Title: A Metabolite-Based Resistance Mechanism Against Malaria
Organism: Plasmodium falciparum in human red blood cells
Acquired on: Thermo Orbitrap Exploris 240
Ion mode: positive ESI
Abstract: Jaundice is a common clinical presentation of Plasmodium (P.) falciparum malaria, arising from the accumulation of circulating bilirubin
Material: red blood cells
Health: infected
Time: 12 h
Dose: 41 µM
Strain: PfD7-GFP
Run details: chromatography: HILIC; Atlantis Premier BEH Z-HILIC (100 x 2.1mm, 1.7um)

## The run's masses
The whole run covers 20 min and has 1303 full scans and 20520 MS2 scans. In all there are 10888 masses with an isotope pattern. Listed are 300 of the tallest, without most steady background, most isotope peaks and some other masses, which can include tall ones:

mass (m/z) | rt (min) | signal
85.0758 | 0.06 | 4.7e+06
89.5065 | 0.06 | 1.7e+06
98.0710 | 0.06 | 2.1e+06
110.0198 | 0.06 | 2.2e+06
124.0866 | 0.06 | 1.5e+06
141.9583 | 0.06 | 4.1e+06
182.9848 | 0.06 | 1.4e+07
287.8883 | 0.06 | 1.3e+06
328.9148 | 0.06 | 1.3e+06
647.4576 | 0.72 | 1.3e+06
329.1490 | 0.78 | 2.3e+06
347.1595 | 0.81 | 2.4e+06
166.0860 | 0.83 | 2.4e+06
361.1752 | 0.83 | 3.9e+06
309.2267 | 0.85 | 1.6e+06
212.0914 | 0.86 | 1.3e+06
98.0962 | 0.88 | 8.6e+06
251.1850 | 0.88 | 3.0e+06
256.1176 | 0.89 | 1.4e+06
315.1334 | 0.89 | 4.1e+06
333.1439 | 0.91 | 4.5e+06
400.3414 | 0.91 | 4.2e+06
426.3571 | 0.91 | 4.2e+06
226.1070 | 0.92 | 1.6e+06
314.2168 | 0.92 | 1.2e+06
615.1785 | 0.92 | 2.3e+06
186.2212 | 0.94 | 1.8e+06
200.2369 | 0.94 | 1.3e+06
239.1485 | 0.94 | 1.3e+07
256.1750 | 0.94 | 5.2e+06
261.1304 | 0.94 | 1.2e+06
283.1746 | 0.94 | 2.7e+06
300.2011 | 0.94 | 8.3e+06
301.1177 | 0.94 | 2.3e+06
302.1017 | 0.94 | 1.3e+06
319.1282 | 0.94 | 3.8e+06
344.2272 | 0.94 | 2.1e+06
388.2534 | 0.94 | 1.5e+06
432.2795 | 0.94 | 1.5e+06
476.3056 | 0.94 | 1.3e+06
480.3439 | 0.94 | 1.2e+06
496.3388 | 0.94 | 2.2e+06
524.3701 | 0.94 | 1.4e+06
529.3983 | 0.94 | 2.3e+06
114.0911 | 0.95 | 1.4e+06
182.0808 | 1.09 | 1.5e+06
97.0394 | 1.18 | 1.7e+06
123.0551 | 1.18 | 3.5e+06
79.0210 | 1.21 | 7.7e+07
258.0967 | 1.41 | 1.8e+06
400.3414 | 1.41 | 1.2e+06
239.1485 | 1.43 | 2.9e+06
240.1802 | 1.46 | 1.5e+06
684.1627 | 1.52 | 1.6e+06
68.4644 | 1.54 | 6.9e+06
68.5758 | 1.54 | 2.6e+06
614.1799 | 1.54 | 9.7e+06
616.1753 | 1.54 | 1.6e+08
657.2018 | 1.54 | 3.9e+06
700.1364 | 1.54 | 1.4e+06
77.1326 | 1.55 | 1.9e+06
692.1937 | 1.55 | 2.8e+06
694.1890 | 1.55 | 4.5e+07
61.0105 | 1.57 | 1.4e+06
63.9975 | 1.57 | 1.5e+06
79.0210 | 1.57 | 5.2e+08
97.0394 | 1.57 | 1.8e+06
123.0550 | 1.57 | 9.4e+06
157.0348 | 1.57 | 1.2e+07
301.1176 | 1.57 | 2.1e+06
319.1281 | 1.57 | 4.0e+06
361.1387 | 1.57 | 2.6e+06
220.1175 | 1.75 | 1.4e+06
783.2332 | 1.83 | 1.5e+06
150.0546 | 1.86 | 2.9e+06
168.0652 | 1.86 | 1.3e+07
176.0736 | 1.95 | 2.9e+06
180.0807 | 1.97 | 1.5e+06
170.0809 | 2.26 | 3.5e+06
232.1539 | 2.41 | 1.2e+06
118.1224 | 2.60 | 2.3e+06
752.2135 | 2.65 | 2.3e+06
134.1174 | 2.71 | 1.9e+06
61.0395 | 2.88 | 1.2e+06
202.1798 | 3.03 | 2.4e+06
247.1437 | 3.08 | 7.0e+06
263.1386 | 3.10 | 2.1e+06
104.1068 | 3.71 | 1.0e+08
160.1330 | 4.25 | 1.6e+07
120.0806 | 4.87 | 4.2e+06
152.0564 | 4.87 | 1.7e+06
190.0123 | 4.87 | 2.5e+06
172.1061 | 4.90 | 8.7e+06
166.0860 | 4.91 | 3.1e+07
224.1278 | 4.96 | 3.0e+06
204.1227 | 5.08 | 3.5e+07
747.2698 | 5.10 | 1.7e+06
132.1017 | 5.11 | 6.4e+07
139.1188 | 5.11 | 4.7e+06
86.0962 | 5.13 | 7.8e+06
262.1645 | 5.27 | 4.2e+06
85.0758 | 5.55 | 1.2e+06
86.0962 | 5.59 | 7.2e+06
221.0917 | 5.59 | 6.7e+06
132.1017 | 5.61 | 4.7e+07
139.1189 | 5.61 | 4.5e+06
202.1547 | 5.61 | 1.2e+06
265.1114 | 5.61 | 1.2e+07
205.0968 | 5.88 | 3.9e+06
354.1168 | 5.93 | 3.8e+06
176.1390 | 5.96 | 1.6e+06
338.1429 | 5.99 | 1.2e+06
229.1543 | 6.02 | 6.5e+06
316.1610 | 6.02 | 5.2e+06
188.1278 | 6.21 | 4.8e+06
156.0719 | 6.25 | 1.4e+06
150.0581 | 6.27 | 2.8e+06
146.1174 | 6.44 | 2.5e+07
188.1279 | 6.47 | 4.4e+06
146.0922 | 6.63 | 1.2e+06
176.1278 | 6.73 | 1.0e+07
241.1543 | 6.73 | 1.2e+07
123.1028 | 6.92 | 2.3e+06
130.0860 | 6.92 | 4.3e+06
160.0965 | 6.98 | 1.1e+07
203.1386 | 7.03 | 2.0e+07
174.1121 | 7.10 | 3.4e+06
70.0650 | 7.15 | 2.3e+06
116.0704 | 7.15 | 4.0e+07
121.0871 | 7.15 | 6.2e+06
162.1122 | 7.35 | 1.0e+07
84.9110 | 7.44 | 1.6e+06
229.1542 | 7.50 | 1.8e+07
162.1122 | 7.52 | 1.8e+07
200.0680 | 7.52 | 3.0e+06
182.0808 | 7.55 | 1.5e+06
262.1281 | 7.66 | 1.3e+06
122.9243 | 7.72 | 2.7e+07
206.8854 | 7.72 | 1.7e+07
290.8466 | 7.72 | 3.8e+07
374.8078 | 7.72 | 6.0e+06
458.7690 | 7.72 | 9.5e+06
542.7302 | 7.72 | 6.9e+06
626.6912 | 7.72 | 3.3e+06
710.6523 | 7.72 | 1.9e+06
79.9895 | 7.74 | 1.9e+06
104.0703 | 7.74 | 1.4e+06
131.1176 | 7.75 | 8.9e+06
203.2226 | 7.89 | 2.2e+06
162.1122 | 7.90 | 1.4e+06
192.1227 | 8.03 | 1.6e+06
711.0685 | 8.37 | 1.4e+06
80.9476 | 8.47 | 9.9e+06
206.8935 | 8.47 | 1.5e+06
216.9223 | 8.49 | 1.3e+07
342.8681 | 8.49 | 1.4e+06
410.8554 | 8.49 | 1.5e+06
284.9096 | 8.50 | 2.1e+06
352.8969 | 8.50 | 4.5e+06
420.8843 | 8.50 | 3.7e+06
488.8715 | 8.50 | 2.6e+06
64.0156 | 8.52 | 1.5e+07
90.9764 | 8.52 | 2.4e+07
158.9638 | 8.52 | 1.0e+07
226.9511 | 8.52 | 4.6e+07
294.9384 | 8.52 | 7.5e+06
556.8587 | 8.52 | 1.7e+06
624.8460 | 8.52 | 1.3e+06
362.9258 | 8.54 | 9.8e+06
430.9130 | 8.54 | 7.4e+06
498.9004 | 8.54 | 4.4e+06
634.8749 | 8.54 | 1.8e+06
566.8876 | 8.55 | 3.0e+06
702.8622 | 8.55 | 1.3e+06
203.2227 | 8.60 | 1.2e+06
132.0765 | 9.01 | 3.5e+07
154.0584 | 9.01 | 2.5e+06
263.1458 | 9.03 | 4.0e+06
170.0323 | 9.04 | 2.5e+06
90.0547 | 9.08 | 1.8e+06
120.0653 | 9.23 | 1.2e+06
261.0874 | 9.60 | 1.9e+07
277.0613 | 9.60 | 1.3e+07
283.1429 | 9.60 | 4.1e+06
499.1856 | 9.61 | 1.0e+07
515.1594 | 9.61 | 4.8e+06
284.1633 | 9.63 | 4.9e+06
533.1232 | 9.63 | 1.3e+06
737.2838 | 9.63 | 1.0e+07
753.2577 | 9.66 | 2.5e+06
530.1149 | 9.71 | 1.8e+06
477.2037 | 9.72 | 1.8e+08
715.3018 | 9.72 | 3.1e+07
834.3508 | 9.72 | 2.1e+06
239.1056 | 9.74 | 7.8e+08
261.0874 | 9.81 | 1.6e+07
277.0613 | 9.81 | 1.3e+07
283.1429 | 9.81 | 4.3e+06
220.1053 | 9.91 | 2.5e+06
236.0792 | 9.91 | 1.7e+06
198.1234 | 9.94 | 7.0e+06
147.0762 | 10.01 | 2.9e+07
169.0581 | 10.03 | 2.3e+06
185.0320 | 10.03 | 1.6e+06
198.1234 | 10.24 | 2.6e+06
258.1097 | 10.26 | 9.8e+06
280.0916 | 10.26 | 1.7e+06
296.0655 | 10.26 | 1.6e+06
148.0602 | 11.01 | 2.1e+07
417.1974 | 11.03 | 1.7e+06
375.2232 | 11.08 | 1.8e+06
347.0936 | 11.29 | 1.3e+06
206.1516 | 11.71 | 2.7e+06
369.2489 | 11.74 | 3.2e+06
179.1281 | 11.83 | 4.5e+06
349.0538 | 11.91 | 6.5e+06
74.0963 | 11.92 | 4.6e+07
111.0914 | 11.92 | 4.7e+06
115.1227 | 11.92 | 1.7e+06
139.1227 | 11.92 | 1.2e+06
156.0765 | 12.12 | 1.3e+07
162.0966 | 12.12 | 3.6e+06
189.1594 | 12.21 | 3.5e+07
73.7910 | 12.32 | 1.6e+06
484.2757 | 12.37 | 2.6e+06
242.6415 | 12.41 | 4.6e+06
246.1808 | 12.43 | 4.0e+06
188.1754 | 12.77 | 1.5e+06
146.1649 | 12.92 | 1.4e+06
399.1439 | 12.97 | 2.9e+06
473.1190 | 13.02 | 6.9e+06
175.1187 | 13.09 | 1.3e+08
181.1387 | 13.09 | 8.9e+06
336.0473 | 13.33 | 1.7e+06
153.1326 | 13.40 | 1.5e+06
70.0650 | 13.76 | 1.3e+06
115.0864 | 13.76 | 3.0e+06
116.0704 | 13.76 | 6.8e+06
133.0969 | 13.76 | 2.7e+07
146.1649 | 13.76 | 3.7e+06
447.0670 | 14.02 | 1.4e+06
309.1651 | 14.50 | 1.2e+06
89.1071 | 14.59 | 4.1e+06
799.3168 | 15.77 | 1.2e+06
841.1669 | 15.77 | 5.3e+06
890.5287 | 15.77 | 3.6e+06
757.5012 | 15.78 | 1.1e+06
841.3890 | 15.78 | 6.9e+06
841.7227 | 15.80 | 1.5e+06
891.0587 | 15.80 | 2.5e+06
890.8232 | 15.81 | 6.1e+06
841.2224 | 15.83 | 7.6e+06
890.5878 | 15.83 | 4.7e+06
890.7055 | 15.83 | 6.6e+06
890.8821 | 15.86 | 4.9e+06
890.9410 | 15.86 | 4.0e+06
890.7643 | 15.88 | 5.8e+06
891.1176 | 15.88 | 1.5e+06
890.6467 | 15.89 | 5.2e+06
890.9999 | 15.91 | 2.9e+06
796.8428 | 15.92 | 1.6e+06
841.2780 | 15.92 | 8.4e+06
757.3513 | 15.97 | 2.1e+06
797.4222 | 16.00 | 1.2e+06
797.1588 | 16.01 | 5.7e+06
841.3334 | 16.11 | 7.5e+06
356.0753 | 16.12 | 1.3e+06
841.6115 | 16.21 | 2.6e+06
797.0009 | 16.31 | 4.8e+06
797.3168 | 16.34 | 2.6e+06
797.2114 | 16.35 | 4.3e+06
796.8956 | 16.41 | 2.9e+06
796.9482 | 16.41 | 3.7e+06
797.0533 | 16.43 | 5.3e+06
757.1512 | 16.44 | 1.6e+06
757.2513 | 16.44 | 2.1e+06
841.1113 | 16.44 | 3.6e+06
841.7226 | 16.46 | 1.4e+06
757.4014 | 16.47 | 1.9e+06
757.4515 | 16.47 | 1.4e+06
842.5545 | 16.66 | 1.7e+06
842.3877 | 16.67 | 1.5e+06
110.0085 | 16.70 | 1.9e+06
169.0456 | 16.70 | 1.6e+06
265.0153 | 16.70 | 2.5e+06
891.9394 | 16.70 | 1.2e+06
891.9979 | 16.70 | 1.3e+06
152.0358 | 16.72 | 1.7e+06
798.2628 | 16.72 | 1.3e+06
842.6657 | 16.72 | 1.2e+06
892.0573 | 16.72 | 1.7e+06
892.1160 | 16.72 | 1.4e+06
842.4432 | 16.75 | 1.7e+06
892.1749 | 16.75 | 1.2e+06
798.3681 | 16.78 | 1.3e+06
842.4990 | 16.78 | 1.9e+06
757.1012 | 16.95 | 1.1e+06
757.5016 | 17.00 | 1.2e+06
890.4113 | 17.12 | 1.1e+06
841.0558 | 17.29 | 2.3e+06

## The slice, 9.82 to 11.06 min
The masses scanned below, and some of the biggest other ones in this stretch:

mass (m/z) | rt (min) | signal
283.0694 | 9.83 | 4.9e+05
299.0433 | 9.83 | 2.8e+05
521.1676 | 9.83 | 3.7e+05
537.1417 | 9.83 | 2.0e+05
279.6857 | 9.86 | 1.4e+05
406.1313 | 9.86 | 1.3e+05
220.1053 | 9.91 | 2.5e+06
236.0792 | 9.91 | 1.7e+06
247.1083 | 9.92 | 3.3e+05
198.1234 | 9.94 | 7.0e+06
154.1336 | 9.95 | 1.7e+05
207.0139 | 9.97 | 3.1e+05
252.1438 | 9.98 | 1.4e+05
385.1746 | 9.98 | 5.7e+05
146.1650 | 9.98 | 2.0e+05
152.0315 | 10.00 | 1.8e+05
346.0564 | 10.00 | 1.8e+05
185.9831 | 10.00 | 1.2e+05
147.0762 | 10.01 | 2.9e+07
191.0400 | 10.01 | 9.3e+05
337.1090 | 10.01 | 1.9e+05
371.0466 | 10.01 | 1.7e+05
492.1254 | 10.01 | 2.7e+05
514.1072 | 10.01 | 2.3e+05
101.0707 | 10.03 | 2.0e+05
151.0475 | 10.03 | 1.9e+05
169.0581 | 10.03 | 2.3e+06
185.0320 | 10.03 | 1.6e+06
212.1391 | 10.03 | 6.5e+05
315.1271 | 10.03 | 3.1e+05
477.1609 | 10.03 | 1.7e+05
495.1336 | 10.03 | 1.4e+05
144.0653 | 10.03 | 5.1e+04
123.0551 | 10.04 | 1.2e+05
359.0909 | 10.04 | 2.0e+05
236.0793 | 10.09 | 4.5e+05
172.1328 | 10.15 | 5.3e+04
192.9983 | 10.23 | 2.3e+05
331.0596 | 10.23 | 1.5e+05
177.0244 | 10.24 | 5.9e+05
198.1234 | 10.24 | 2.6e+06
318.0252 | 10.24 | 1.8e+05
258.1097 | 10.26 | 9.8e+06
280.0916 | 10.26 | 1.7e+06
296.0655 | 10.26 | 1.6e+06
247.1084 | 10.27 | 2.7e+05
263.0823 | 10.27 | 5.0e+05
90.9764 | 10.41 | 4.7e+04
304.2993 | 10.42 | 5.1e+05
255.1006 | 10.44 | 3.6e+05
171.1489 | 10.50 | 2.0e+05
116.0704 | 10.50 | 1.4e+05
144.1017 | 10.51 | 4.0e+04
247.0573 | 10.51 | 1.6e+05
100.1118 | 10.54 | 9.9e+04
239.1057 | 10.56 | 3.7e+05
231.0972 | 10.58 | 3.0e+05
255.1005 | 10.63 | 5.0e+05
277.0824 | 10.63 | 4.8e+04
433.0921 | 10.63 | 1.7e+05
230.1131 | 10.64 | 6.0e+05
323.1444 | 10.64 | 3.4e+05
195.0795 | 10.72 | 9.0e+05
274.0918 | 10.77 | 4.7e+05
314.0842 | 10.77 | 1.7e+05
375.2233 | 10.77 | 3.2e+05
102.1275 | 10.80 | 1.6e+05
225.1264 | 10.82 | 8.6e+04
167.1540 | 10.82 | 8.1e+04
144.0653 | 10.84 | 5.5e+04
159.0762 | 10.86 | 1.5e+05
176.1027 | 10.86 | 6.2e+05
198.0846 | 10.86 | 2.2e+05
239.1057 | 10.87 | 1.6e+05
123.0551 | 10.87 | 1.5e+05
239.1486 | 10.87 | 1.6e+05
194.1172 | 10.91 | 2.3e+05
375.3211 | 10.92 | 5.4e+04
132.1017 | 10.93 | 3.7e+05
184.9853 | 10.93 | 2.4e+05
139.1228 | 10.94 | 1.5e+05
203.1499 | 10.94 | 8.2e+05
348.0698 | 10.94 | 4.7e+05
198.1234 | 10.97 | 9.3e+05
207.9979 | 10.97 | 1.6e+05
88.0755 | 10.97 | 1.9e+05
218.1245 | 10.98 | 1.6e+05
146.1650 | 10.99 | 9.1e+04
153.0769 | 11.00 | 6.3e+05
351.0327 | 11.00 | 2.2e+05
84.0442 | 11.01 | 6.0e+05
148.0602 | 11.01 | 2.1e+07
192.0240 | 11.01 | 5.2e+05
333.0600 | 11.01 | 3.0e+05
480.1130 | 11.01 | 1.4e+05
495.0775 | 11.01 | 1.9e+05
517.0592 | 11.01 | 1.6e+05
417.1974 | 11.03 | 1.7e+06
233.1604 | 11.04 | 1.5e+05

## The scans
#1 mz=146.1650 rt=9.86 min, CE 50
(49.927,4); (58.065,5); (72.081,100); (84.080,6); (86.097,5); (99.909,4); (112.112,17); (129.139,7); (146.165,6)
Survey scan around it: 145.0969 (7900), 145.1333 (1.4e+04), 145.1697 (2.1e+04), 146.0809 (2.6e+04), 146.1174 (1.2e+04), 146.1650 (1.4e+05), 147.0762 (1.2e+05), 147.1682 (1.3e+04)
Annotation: Level 2: spermidine | C7H19N3 | [M+H]+ | NCCCCNCCCN. Class: Organonitrogen compounds.
Peak formulas, by exact mass:
146.165 C7H20N3+ precursor
129.139 C7H17N2+ (loss of NH3)
72.081 C4H10N+ (piece *CCCCN)
58.065 C3H8N+ (loss of C4H12N2)

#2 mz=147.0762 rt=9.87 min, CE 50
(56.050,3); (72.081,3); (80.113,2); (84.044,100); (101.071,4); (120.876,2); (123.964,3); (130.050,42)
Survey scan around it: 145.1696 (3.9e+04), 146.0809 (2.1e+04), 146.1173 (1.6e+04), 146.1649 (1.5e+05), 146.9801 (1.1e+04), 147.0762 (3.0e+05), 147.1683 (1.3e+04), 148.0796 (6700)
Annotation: Best structure, with high confidence: Glutamine, NC(=O)CCC(N)C(=O)O (C5H10N2O3, [M+H]+). Class: Carboxylic acids and derivatives.
Ranked candidates for C5H10N2O3 [M+H]+:
0.91 Glutamine, NC(=O)CCC(N)C(=O)O
0.09 not listed
Peak formulas, by exact mass:
130.050 C5H8NO3+ (loss of NH3)
101.071 C4H9N2O+ (loss of CH2O2)
84.044 C4H6NO+ (loss of CH5NO2)

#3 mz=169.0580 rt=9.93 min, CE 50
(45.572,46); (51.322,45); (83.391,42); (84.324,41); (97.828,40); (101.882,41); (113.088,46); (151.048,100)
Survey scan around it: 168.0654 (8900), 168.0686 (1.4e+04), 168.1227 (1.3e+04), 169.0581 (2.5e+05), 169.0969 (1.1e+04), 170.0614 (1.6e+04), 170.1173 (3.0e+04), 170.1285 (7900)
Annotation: Appears at about the same time as scan 2, and the two masses fit one molecule, C5H10N2O3, as [M+H]+ there and [M+Na]+ here. That would make the ion C5H10N2NaO3+.

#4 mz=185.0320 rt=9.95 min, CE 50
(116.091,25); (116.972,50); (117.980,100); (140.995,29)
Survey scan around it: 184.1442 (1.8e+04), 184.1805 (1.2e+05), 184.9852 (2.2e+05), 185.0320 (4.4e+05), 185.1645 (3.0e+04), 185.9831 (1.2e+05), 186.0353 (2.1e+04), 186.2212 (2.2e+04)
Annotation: Elutes with scan 2, and the two masses fit one molecule, C5H10N2O3, as [M+H]+ there and [M+K]+ here. Without that clue: Reads as inorganic or metal-containing ion. This scan alone may not settle the call.

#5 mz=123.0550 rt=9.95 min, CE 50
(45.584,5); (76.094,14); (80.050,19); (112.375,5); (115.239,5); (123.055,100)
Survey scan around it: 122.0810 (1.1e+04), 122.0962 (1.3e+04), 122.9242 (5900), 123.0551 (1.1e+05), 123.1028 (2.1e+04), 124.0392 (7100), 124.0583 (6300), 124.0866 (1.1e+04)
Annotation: Composition C6H7N2O+; not identified further. This scan alone may not settle the call.

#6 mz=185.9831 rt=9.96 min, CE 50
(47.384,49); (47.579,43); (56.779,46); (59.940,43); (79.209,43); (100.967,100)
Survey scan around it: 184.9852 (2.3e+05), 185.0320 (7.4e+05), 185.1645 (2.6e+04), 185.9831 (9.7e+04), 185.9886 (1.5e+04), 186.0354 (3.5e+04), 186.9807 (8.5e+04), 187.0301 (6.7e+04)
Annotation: Reads as inorganic or metal-containing ion. This scan alone may not settle the call. The spectrum may be mixed.

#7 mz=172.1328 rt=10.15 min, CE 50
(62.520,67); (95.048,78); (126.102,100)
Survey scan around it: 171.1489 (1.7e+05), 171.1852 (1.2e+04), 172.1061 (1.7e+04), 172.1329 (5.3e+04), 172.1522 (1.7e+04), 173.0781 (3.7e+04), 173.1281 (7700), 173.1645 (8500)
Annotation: Composition C9H18NO2+; not identified further. This scan alone may not settle the call. Some main peaks are unassigned, so the spectrum may be mixed.

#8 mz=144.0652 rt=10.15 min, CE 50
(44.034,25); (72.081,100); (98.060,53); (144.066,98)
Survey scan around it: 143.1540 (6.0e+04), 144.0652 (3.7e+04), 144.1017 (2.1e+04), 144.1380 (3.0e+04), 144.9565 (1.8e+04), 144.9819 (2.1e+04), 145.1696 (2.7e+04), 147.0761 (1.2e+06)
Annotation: Likely formula C6H9NO3 ([M+H]+, ion C6H10NO3+). The spectrum may be mixed.
Ranked candidates for C6H9NO3 [M+H]+:
0.38 Trimethadione, CN1C(=O)OC(C)(C)C1=O
0.62 not listed
Peak formulas, by exact mass:
144.066 C6H10NO3+ precursor
98.060 C5H8NO+ (loss of CH2O2)
72.081 C4H10N+ (loss of C2O3)

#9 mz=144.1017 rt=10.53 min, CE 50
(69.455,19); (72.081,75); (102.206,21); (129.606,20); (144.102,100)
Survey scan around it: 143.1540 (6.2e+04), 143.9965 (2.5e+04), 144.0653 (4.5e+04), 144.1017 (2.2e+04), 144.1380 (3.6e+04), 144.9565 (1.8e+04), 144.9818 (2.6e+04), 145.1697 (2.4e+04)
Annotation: Composition C7H14NO2+; not identified further. This ion alone may not settle the call. The spectrum may be mixed.
Peak formulas, by exact mass:
144.102 C7H14NO2+ precursor
72.081 C4H10N+ (loss of C3H4O2)

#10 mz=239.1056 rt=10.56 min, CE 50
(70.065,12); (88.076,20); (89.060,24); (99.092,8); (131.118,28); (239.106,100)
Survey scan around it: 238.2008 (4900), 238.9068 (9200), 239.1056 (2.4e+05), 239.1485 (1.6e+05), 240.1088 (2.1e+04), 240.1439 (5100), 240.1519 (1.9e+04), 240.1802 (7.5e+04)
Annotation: Best structure, with high confidence: 4-(2-Hydroxyethyl)-1-piperazineethanesulfonic acid, O=S(=O)(O)CCN1CCN(CCO)CC1 (C8H18N2O4S, [M+H]+). Class: Diazinanes.
Ranked candidates for C8H18N2O4S [M+H]+:
0.93 4-(2-Hydroxyethyl)-1-piperazineethanesulfonic acid, O=S(=O)(O)CCN1CCN(CCO)CC1
0.07 not listed
Peak formulas, by exact mass:
239.106 C8H19N2O4S+ precursor
131.118 C6H15N2O+ (piece *N1CCN(CCO)CC1)
99.092 C5H11N2+ (loss of C3H8O4S)
89.060 C4H9O2+ (loss of C4H10N2O2S)
88.076 C4H10NO+ (loss of C4H9NO3S)
70.065 C4H8N+ (loss of C4H11NO4S)

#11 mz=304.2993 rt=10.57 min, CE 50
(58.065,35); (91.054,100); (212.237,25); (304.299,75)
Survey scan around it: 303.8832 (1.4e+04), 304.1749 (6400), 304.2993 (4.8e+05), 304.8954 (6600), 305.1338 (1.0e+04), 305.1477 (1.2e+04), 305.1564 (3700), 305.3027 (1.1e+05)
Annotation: Benzododecinium, CCCCCCCCCCCC[N+](C)(C)Cc1ccccc1 or a close isomer (C21H38N, [M]+). Class: Benzene and substituted derivatives.
Peak formulas, by exact mass:
304.299 C21H38N+ precursor
212.237 C14H30N+ (loss of C7H8)
91.054 C7H7+
58.065 C3H8N+

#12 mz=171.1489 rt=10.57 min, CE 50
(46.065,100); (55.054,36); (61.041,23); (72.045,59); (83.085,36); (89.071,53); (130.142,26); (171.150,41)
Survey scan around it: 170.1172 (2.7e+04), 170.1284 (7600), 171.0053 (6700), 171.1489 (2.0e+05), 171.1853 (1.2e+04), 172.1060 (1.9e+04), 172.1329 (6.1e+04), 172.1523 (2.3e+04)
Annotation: Best structure, with high confidence: 3-Cyclohexyl-1,1-dimethylurea, CN(C)C(=O)NC1CCCCC1 (C9H18N2O, [M+H]+). Class: Organic carbonic acids and derivatives.
Ranked candidates for C9H18N2O [M+H]+:
0.91 3-Cyclohexyl-1,1-dimethylurea, CN(C)C(=O)NC1CCCCC1
0.09 not listed
Peak formulas, by exact mass:
171.150 C9H19N2O+ precursor
89.071 C3H9N2O+ (loss of C6H10)
83.085 C6H11+ (piece *C1CCCCC1)
72.045 C3H6NO+ (loss of C6H13N)
55.054 C4H7+ (loss of C5H12N2O)
46.065 C2H8N+ (loss of C7H11NO)

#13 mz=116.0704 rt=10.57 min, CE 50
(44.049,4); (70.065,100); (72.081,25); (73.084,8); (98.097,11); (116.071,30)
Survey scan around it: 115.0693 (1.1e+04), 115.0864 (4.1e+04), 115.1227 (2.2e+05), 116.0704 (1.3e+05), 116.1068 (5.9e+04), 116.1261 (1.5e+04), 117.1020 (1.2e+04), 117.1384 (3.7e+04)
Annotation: Best structure, with high confidence: Proline, O=C(O)C1CCCN1 (C5H9NO2, [M+H]+). Class: Carboxylic acids and derivatives.
Ranked candidates for C5H9NO2 [M+H]+:
0.95 Proline, O=C(O)C1CCCN1
0.05 not listed
Peak formulas, by exact mass:
116.071 C5H10NO2+ precursor
72.081 C4H10N+ (loss of CO2)
70.065 C4H8N+ pyrrolinium (proline/pyrrolidine immonium)
44.049 C2H6N+ (loss of C3H4O2)

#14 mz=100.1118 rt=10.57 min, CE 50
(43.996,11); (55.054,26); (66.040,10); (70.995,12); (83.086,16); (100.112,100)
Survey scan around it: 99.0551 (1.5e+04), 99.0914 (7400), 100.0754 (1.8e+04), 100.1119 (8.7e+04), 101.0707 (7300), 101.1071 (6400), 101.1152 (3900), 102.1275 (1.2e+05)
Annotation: Composition C6H14N+; not identified further. Class: Organonitrogen compounds.
Peak formulas, by exact mass:
100.112 C6H14N+ precursor
83.086 C6H11+ (loss of NH3)
55.054 C4H7+ (loss of C2H7N)

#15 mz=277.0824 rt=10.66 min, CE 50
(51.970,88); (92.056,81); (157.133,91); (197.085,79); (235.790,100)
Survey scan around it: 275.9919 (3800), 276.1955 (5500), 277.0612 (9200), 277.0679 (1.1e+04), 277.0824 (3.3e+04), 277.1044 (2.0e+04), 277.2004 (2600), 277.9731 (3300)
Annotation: Ion formula probably C8H18N2NaO5S+. This ion alone may not settle the call. Some main peaks are unassigned, so the spectrum may be mixed. The spectrum may be mixed.

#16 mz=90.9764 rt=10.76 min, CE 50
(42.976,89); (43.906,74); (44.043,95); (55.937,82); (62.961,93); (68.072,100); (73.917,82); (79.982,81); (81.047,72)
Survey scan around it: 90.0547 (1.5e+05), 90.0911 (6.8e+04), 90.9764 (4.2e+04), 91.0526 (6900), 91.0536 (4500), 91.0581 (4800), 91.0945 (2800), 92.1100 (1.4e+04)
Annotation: Reads as salt cluster ion.

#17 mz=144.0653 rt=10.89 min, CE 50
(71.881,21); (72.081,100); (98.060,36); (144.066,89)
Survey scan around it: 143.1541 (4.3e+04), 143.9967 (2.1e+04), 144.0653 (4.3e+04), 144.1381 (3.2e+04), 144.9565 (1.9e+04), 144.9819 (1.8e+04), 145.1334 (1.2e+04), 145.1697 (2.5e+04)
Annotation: Likely formula C6H9NO3 ([M+H]+, ion C6H10NO3+). The spectrum may be mixed.
Ranked candidates for C6H9NO3 [M+H]+:
0.38 Trimethadione, CN1C(=O)OC(C)(C)C1=O
0.62 not listed
Peak formulas, by exact mass:
144.066 C6H10NO3+ precursor
98.060 C5H8NO+ (loss of CH2O2)
72.081 C4H10N+ (loss of C2O3)

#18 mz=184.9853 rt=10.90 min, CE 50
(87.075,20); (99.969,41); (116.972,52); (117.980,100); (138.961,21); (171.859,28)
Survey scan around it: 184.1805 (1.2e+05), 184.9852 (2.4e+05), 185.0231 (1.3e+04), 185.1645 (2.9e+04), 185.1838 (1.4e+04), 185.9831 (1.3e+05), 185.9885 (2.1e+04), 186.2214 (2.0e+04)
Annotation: Reads as inorganic or metal-containing ion.

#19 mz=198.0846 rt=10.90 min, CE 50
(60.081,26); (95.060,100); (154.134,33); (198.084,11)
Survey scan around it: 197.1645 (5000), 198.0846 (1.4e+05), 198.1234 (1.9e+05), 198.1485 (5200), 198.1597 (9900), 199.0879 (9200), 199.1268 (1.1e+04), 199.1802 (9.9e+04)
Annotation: Likely Citrulline, NC(=O)NCCCC(N)C(=O)O (C6H13N3O3, [M+Na]+). Class: Carboxylic acids and derivatives. This ion alone may not settle the call. The spectrum may be mixed.
Peak formulas, by exact mass:
198.084 C6H13N3NaO3+ precursor
95.060 C5H7N2+
60.081 C3H10N+ (loss of C3H3N2NaO3)

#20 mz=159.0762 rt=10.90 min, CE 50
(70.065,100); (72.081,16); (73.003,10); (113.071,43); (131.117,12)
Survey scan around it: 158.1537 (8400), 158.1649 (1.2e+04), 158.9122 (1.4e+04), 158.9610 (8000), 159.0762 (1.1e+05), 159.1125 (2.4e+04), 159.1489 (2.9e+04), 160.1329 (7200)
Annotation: Composition C6H11N2O3+; not identified further.
Peak formulas, by exact mass:
113.071 C5H9N2O+ (loss of CH2O2)
72.081 C4H10N+ (loss of C2HNO3)
70.065 C4H8N+ (loss of C2H3NO3)

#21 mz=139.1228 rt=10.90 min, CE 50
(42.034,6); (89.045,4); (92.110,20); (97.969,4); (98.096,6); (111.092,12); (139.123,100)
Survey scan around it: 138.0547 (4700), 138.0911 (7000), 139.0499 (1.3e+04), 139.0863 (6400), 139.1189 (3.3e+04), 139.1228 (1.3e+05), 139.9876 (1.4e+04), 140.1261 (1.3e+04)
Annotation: Composition C8H15N2+; not identified further.

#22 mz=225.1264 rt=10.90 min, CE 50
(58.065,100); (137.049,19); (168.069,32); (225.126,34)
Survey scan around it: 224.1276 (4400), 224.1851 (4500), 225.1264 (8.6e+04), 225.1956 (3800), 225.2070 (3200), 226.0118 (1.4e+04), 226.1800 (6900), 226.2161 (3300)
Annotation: Likely formula C8H20N2O3S ([M+H]+, ion C8H21N2O3S+).
Peak formulas, by exact mass:
225.126 C8H21N2O3S+ precursor
168.069 C5H14NO3S+ (loss of C3H7N)
58.065 C3H8N+ (loss of C5H13NO3S)

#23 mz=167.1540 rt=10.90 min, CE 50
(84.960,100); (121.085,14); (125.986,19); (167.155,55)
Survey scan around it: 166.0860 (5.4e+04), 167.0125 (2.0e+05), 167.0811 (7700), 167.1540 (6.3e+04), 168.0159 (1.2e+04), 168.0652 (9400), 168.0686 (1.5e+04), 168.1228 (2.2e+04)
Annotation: Ion formula probably C10H19N2+. Some main peaks are unassigned, so the spectrum may be mixed. The spectrum may be mixed.

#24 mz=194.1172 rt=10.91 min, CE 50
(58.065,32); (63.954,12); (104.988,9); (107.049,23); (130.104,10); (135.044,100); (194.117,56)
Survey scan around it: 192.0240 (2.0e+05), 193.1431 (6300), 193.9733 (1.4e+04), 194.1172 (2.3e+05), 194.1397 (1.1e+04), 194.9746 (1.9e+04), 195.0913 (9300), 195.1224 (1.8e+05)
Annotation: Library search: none. Formula: undetermined. Neutral losses: C3H9N to 135.044. Low-mass fragments fit 107.049 C7H7O+, 58.065 C3H8N+.

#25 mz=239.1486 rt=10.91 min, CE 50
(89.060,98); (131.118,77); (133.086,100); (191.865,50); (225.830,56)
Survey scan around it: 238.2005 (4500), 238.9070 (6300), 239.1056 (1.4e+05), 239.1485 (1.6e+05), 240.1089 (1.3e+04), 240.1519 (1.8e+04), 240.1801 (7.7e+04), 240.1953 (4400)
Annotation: Tentatively pentaethylene glycol, OCCOCCOCCOCCOCCO (C10H22O6, [M+H]+).
Ranked candidates for C10H22O6 [M+H]+:
0.52 pentaethylene glycol, OCCOCCOCCOCCOCCO
0.48 not listed
Peak formulas, by exact mass:
133.086 C6H13O3+ (loss of C4H10O3)
89.060 C4H9O2+ (loss of C6H14O4)

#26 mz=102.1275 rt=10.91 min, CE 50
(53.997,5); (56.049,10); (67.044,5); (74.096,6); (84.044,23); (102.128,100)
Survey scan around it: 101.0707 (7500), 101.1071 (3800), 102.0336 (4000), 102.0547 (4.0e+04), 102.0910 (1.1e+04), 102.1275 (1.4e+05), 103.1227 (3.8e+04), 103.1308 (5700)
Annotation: Composition C6H16N+; not identified further.

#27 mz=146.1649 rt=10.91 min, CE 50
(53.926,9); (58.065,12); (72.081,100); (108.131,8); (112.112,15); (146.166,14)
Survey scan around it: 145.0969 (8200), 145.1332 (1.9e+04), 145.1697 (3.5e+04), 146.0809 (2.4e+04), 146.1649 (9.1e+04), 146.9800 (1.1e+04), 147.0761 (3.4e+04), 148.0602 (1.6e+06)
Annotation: Likely spermidine, NCCCCNCCCN or a close isomer (C7H19N3, [M+H]+). Class: Organonitrogen compounds.
Ranked candidates for C7H19N3 [M+H]+:
0.48 spermidine, NCCCCNCCCN
0.52 not listed
Peak formulas, by exact mass:
146.166 C7H20N3+ precursor
72.081 C4H10N+ (loss of C3H10N2)
58.065 C3H8N+ (loss of C4H12N2)

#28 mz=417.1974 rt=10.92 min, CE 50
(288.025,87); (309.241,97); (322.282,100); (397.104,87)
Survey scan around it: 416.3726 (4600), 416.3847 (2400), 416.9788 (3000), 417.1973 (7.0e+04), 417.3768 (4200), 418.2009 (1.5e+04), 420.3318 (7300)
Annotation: Composition C17H29N4O8+; not identified further. This scan alone may not settle the call. Some main peaks are unassigned, so the spectrum may be mixed.

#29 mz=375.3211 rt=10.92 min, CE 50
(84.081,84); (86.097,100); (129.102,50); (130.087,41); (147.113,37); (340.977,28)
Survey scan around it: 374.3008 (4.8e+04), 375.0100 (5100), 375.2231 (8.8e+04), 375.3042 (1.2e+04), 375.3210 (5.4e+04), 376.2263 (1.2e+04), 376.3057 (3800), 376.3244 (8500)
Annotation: Ion formula probably C20H43N2O4+. This scan alone may not settle the call. The spectrum may be mixed.
Peak formulas, by exact mass:
147.113 C6H15N2O2+
130.087 C6H12NO2+
129.102 C6H13N2O+
86.097 C5H12N+
84.081 C5H10N+

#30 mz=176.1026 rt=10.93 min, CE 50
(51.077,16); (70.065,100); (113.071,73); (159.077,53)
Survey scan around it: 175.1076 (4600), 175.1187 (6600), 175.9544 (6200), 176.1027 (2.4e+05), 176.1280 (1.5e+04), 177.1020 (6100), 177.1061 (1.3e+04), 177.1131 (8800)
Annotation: Comes out with scan 19, and the two masses fit one molecule, C6H13N3O3, as [M+Na]+ there and [M+H]+ here. Likely Citrulline, NC(=O)NCCCC(N)C(=O)O (C6H13N3O3, [M+H]+).
Ranked candidates for C6H13N3O3 [M+H]+:
0.80 Citrulline, NC(=O)NCCCC(N)C(=O)O
0.20 not listed
Peak formulas, by exact mass:
159.077 C6H11N2O3+ (loss of NH3)
113.071 C5H9N2O+ (loss of CH5NO2)
70.065 C4H8N+ (loss of C2H6N2O3)

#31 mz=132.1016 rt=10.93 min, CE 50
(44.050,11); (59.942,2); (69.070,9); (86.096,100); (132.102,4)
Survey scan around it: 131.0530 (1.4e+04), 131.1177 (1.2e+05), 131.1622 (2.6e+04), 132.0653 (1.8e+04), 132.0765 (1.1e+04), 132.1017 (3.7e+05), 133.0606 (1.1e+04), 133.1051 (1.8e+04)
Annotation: Likely Leucine, CC(C)CC(N)C(=O)O or a close isomer (C6H13NO2, [M+H]+).
Peak formulas, by exact mass:
132.102 C6H14NO2+ precursor
86.096 C5H12N+ (loss of CH2O2)
69.070 C5H9+ (loss of CH5NO2)
44.050 C2H6N+ (loss of C4H8O2)

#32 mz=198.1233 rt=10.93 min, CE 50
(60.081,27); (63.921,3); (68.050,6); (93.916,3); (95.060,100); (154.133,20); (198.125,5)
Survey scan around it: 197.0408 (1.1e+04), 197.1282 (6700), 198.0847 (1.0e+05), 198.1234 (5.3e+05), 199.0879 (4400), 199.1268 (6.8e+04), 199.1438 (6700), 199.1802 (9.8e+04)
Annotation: Likely Hercynine, C[N+](C)(C)C(Cc1cnc[nH]1)C(=O)[O-] (C9H15N3O2, [M+H]+). Class: Carboxylic acids and derivatives.
Ranked candidates for C9H15N3O2 [M+H]+:
0.71 Hercynine, C[N+](C)(C)C(Cc1cnc[nH]1)C(=O)[O-]
0.29 not listed
Peak formulas, by exact mass:
198.125 C9H16N3O2+ precursor
154.133 C8H16N3+ (loss of CO2)
95.060 C5H7N2+ (loss of C4H9NO2)
68.050 C4H6N+ (loss of C5H10N2O2)
60.081 C3H10N+ protonated trimethylamine

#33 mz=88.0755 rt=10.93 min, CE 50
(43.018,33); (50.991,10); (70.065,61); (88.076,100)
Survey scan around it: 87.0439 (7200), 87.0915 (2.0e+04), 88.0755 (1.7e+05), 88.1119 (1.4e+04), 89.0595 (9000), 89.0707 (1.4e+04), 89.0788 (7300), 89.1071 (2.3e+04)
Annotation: Likely formula C4H9NO ([M+H]+, ion C4H10NO+).
Ranked candidates for C4H9NO [M+H]+:
0.13 3-aminobut-3-en-2-ol, C=C(N)C(C)O
0.06 2-(1-Aziridinyl)ethanol, OCCN1CC1
0.05 (1-methylaziridin-2-yl)methanol, CN1CC1CO
0.76 not listed
Peak formulas, by exact mass:
88.076 C4H10NO+ precursor
70.065 C4H8N+ (loss of H2O)
43.018 C2H3O+ (loss of C2H7N)

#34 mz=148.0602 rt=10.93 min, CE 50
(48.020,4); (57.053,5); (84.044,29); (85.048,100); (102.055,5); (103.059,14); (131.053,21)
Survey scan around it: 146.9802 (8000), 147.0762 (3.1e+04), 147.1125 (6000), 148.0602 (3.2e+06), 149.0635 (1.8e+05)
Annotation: Composition C5H10NO4+; not identified further. Some main peaks are unassigned, so the spectrum may be mixed.

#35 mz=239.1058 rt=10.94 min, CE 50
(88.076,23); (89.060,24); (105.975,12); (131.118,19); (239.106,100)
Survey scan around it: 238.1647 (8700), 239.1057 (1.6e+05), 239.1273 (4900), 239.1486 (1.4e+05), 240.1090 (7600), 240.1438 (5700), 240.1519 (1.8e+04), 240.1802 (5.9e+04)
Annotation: Likely 4-(2-Hydroxyethyl)-1-piperazineethanesulfonic acid, O=S(=O)(O)CCN1CCN(CCO)CC1 (C8H18N2O4S, [M+H]+).
Ranked candidates for C8H18N2O4S [M+H]+:
0.89 4-(2-Hydroxyethyl)-1-piperazineethanesulfonic acid, O=S(=O)(O)CCN1CCN(CCO)CC1
0.11 not listed
Peak formulas, by exact mass:
239.106 C8H19N2O4S+ precursor
131.118 C6H15N2O+ (piece *N1CCN(CCO)CC1)
89.060 C4H9O2+ (loss of C4H10N2O2S)
88.076 C4H10NO+ (loss of C4H9NO3S)

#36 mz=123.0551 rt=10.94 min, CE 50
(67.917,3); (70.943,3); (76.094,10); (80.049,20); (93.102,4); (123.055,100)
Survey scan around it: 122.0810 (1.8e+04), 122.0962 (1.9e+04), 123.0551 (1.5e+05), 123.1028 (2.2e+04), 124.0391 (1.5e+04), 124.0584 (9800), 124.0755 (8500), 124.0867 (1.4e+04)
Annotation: Likely formula C6H6N2O ([M+H]+, ion C6H7N2O+).
Ranked candidates for C6H6N2O [M+H]+:
0.43 Nicotinamide, NC(=O)c1cccnc1
0.08 4H-pyrrolo[1,2-e][1,2,5]oxadiazine, C1=NOc2cccn2C1
0.08 Isonicotinamide, NC(=O)c1ccncc1
0.41 not listed
Peak formulas, by exact mass:
123.055 C6H7N2O+ precursor
80.049 C5H6N+ (loss of HNCO)

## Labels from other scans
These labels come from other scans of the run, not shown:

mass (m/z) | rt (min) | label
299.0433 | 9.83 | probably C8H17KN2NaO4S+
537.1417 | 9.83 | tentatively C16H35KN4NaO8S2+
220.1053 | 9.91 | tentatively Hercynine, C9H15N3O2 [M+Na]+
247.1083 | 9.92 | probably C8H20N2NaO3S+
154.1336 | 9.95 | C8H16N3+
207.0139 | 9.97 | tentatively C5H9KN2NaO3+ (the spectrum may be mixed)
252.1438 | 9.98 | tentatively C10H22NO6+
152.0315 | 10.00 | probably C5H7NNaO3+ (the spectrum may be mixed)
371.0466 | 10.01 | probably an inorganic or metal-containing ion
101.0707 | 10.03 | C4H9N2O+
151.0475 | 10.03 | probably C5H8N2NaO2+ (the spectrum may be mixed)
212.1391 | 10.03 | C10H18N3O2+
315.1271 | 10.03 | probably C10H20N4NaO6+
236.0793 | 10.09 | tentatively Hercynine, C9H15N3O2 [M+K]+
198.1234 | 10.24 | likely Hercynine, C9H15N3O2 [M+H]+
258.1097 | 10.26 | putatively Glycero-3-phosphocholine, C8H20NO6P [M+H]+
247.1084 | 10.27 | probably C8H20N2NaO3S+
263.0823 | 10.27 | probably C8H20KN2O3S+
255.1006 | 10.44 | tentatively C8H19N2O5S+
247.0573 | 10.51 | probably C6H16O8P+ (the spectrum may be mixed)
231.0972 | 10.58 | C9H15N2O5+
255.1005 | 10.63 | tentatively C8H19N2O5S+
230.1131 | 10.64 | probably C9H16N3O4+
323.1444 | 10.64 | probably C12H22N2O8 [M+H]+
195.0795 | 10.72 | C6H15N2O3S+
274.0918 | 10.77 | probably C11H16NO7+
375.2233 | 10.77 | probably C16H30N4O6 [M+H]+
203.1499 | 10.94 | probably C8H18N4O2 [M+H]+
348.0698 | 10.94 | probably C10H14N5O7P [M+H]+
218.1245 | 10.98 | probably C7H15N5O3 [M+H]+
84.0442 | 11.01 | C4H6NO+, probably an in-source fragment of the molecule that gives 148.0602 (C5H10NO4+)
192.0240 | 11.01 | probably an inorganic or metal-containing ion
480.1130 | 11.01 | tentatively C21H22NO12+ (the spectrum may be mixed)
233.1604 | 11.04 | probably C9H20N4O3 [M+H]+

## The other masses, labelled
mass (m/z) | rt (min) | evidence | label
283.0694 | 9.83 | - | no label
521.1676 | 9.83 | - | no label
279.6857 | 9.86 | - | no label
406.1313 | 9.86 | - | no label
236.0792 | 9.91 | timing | probably [M+K]+ of the molecule that gives 220.1053 (tentatively Hercynine)
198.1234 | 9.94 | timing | probably [M+H]+ of the molecule that gives 220.1053 (tentatively Hercynine)
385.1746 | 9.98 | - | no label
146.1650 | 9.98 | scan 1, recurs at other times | putatively spermidine, C7H19N3 [M+H]+ (perhaps background, or a peak's tail)
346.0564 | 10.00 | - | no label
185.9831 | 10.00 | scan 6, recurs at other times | probably an inorganic or metal-containing ion (perhaps background, or a peak's tail)
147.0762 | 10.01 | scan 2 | Glutamine, C5H10N2O3 [M+H]+
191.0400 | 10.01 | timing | probably [M+2Na-H]+ of the molecule that gives 147.0762 (Glutamine)
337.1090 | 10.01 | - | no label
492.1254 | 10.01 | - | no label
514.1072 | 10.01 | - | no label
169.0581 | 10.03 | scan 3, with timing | probably [M+Na]+ of the molecule that gives 147.0762 (Glutamine)
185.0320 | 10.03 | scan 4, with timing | probably [M+K]+ of the molecule that gives 147.0762 (Glutamine)
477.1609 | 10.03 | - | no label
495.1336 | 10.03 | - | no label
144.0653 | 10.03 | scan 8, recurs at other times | probably C6H9NO3 [M+H]+ (the spectrum may be mixed) (perhaps background, or a peak's tail)
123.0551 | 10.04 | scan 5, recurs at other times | probably C6H7N2O+ (perhaps background, or a peak's tail)
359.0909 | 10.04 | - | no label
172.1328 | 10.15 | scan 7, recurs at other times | probably C9H18NO2+ (the spectrum may be mixed) (perhaps background, or a peak's tail)
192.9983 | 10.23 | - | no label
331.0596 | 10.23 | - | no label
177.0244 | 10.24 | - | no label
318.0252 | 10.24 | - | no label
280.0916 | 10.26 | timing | probably [M+Na]+ of the molecule that gives 258.1097 (putatively Glycero-3-phosphocholine)
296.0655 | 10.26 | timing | probably [M+K]+ of the molecule that gives 258.1097 (putatively Glycero-3-phosphocholine)
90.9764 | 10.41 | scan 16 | probably a salt cluster ion
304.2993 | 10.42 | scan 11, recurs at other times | Benzododecinium or an isomer, C21H38N [M]+, usually a lab contaminant (perhaps background, or a peak's tail)
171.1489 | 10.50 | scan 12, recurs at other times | 3-Cyclohexyl-1,1-dimethylurea, C9H18N2O [M+H]+ (perhaps background, or a peak's tail)
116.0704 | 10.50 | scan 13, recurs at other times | Proline, C5H9NO2 [M+H]+ (perhaps background, or a peak's tail)
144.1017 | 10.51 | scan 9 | probably C7H14NO2+ (the spectrum may be mixed)
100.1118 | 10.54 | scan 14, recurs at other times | C6H14N+ (perhaps background, or a peak's tail)
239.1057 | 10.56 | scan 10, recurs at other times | 4-(2-Hydroxyethyl)-1-piperazineethanesulfonic acid, C8H18N2O4S [M+H]+, usually a lab contaminant (perhaps background, or a peak's tail)
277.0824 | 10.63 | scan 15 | tentatively C8H18N2NaO5S+ (the spectrum may be mixed)
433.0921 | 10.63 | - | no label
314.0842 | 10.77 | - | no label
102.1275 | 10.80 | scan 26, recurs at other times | probably C6H16N+ (perhaps background, or a peak's tail)
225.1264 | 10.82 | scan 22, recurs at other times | probably C8H20N2O3S [M+H]+ (perhaps background, or a peak's tail)
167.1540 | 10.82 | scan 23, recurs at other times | tentatively C10H19N2+ (the spectrum may be mixed) (perhaps background, or a peak's tail)
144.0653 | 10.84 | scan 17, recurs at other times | probably C6H9NO3 [M+H]+ (the spectrum may be mixed) (perhaps background, or a peak's tail)
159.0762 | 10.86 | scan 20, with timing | probably [M+H-NH3]+ of the molecule that gives 176.1027 (likely Citrulline)
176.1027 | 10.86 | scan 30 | likely Citrulline, C6H13N3O3 [M+H]+
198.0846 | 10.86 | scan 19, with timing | probably [M+Na]+ of the molecule that gives 176.1027 (likely Citrulline)
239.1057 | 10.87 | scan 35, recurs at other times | likely 4-(2-Hydroxyethyl)-1-piperazineethanesulfonic acid, C8H18N2O4S [M+H]+, usually a lab contaminant (perhaps background, or a peak's tail)
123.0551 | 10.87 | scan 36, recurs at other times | probably C6H6N2O [M+H]+ (perhaps background, or a peak's tail)
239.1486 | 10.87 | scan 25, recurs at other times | tentatively pentaethylene glycol, C10H22O6 [M+H]+, usually a lab contaminant (perhaps background, or a peak's tail)
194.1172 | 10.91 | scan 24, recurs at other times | no label (perhaps background, or a peak's tail)
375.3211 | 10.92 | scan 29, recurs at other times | tentatively C20H43N2O4+ (the spectrum may be mixed) (perhaps background, or a peak's tail)
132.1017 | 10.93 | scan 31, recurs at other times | likely Leucine or an isomer, C6H13NO2 [M+H]+ (perhaps background, or a peak's tail)
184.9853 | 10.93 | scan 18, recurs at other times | probably an inorganic or metal-containing ion (perhaps background, or a peak's tail)
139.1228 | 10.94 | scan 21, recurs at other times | probably C8H15N2+ (perhaps background, or a peak's tail)
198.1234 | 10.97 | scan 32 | likely Hercynine, C9H15N3O2 [M+H]+
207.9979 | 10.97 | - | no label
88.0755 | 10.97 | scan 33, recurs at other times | probably C4H9NO [M+H]+ (perhaps background, or a peak's tail)
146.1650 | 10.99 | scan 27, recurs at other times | likely spermidine or an isomer, C7H19N3 [M+H]+ (perhaps background, or a peak's tail)
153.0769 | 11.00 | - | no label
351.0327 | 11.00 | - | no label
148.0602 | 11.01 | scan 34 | probably C5H10NO4+ (the spectrum may be mixed)
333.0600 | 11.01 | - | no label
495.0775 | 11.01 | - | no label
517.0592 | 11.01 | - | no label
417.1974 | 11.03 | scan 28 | probably C17H29N4O8+ (the spectrum may be mixed)

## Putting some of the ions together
- At 9.91 min, 3 masses probably come from one molecule, tentatively Hercynine (C9H15N3O2): 220.1053 [M+Na]+, 198.1234 [M+H]+ and 236.0792 [M+K]+.
- At 10.01 min, 4 masses probably come from one molecule, Glutamine (C5H10N2O3): 147.0762 [M+H]+, 169.0581 [M+Na]+, 185.0320 [M+K]+ and 191.0400 [M+2Na-H]+.
- At 10.26 min, 3 masses probably come from one molecule, putatively Glycero-3-phosphocholine (C8H20NO6P): 258.1097 [M+H]+, 280.0916 [M+Na]+ and 296.0655 [M+K]+.
- At 10.86 min, 3 masses probably come from one molecule, likely Citrulline (C6H13N3O3): 176.1027 [M+H]+, 198.0846 [M+Na]+ and 159.0762 [M+H-NH3]+.